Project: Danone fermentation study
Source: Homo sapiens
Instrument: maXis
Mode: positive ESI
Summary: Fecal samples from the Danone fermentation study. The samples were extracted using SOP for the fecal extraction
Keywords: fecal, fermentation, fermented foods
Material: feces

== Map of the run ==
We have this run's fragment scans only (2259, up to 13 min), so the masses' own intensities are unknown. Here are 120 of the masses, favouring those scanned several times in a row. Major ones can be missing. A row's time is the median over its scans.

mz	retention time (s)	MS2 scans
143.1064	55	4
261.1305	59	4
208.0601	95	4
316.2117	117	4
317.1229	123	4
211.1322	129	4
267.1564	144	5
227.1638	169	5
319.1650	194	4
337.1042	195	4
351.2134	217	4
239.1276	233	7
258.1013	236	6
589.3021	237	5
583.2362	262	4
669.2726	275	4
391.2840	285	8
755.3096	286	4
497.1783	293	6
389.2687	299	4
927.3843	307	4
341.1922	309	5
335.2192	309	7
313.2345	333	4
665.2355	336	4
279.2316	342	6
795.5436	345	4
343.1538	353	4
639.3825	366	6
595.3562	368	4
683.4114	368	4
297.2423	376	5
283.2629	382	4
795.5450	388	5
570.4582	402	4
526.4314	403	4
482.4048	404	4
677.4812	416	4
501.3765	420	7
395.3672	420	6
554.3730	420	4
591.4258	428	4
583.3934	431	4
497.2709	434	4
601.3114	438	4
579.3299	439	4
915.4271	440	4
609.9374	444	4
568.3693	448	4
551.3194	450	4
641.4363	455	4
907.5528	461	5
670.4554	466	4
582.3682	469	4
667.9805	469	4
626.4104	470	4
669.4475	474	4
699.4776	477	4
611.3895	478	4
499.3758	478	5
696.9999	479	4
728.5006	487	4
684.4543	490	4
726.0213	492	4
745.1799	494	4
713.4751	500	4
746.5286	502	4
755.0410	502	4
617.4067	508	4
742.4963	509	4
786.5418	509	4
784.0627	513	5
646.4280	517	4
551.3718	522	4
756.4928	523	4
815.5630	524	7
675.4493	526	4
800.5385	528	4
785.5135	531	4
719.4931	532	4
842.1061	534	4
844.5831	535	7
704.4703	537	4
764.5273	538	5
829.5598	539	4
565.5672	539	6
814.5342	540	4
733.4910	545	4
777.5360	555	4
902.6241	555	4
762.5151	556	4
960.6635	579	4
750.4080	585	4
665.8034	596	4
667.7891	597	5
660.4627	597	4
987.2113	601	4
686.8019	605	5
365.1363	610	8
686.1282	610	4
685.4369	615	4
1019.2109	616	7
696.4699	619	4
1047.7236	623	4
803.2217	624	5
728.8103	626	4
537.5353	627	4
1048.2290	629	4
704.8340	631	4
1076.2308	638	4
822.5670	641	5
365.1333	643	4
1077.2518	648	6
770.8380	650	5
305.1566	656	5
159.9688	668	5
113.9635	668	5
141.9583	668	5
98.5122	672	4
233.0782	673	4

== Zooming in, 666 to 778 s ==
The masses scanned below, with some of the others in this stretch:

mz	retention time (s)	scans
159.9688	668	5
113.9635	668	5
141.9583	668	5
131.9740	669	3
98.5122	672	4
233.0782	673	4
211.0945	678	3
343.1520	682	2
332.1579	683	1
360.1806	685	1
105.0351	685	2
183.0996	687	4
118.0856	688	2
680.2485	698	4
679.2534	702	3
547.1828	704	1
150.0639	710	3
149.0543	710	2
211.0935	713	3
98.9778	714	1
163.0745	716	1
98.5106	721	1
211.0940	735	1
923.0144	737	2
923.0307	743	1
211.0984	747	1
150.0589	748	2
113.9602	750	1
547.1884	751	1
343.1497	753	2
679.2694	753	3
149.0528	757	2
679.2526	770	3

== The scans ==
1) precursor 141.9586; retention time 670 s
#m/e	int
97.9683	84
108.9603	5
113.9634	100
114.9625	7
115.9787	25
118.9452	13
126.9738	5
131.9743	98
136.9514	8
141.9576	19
Likely inorganic or metal-containing ion.

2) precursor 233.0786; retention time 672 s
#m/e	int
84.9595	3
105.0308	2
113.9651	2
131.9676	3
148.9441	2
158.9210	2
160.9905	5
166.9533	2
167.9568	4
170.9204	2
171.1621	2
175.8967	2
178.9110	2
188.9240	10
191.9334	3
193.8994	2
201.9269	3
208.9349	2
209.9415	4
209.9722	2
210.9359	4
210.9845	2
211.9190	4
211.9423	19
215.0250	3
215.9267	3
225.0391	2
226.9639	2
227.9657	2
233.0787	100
Tentative composition C11H14NaO4+. This ion alone may not settle the call.

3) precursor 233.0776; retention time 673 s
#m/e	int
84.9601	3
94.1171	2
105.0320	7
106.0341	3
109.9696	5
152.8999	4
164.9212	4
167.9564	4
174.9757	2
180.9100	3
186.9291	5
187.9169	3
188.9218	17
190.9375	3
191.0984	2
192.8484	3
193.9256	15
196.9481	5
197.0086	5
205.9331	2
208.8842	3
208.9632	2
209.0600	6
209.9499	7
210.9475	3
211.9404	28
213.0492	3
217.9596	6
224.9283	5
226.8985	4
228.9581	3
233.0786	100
Tentative composition C11H14NaO4+. This ion alone may not settle the call.

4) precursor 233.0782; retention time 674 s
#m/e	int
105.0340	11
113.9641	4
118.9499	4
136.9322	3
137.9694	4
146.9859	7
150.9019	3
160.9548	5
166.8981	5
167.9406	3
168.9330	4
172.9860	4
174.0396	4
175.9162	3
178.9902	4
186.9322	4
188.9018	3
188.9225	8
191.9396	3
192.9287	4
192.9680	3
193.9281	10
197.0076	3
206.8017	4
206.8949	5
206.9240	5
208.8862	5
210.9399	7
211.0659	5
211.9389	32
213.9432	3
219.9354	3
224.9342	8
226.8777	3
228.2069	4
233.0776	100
Tentative composition C11H14NaO4+. This ion alone may not settle the call.

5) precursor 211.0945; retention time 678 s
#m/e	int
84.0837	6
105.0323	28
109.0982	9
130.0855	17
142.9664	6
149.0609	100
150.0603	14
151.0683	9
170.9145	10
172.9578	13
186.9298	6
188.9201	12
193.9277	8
Tentative composition C9H16NaO4+. The call may need more than this one scan.

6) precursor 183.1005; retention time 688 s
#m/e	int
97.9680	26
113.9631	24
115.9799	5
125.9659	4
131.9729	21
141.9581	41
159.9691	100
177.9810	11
Likely inorganic or metal-containing ion.

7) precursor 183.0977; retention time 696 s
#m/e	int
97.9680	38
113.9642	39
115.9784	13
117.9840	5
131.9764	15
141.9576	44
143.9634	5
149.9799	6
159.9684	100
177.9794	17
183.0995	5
Likely inorganic or metal-containing ion.

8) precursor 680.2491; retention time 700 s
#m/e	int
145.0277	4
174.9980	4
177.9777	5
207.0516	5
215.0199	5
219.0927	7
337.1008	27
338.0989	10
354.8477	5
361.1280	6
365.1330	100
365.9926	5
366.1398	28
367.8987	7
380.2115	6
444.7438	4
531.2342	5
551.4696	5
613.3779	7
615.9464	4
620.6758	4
Tentative composition C35H35N8O5S+. What was isolated is the M+1 isotope of that ion.

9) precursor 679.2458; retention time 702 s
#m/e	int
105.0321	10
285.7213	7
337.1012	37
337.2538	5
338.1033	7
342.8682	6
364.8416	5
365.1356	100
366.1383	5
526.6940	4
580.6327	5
Tentative composition C35H35N8O5S+. This scan alone may not settle the call.
Structure candidates for C35H34N8O5S [M+H]+, most likely first:
  [C-]#[N+]C(=Cc1cc2c(s1)-c1ccc(N(C)CCOC(=O)NCc3ccc(COc4nc(N)nc5nc[nH]c45)cc3)cc1C2(C)C)C(=O)OC 13%
  COC(=O)C(C#N)=Cc1cc2c(s1)-c1ccc(N(C)CCOC(=O)NCc3ccc(COc4nc(N)nc5nc[nH]c45)cc3)cc1C2(C)C 7%
  not listed 80%
Assigned peaks:
  105.0321: C5H3N3+•

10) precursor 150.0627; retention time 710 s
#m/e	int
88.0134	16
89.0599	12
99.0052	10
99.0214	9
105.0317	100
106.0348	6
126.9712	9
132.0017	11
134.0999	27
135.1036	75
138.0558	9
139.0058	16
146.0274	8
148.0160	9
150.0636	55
Unassigned.

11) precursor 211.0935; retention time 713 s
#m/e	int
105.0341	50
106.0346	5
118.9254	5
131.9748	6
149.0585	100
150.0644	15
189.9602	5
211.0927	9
Tentative composition C9H16NaO4+. This scan alone may not settle the call.

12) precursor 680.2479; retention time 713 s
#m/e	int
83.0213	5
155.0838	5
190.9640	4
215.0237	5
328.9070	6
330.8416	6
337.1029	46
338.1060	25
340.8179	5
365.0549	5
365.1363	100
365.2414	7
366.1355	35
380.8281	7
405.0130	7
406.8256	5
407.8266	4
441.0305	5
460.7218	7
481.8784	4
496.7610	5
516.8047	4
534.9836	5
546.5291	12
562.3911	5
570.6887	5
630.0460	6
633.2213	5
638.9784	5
Tentative composition C35H35N8O5S+. What was isolated is the M+1 isotope of that ion.

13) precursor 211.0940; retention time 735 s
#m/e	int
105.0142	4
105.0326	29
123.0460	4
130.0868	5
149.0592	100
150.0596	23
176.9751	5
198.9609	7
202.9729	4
Tentative composition C9H16NaO4+. This scan alone may not settle the call.

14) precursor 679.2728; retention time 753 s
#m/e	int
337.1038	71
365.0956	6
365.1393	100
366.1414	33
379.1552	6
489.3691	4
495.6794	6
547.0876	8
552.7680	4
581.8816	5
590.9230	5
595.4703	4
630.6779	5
Ranked ion formulas (unconfirmed): C35H44NaO12+, score 0.17.

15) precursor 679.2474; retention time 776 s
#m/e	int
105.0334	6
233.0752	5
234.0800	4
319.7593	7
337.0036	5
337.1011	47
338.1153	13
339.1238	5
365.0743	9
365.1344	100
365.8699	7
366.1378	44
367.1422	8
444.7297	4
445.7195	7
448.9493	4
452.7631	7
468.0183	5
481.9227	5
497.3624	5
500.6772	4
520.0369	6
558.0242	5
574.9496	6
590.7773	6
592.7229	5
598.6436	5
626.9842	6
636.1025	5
Ion C35H35N8O5S+, likely [M+H]+ of C35H34N8O5S; structure open. This scan alone may not settle the call.
Structure candidates for C35H34N8O5S [M+H]+, most likely first:
  [C-]#[N+]C(=Cc1cc2c(s1)-c1ccc(N(C)CCOC(=O)NCc3ccc(COc4nc(N)nc5nc[nH]c45)cc3)cc1C2(C)C)C(=O)OC 22%
  COC(=O)C(C#N)=Cc1cc2c(s1)-c1ccc(N(C)CCOC(=O)NCc3ccc(COc4nc(N)nc5nc[nH]c45)cc3)cc1C2(C)C 11%
  not listed 67%
Assigned peaks:
  105.0334: C7H5O+

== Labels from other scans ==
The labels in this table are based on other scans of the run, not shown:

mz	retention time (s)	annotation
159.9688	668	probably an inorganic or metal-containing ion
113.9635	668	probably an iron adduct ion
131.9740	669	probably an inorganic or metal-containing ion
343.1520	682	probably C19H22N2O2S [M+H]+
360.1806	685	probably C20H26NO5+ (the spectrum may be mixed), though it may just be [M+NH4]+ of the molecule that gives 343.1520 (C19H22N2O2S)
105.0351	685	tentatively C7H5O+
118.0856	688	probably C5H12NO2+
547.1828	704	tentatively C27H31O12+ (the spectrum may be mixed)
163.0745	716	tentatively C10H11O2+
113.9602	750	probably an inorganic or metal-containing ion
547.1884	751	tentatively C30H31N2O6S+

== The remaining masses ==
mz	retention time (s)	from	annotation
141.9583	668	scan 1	probably an inorganic or metal-containing ion
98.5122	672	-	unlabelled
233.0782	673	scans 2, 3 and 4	tentatively C11H14NaO4+
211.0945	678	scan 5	tentatively C9H16NaO4+
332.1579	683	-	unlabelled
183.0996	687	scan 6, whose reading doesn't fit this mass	unlabelled
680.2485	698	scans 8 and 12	perhaps an isotope peak of C35H35N8O5S+
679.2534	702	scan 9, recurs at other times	tentatively C35H35N8O5S+ (perhaps background, or a peak's tail)
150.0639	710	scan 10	unlabelled
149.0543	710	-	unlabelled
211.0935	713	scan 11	tentatively C9H16NaO4+
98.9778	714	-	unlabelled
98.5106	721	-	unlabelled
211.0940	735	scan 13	tentatively C9H16NaO4+
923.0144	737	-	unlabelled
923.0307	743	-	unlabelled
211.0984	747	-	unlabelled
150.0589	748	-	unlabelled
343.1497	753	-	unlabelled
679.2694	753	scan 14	unlabelled
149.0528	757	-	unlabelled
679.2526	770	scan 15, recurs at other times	probably C35H34N8O5S [M+H]+ (perhaps background, or a peak's tail)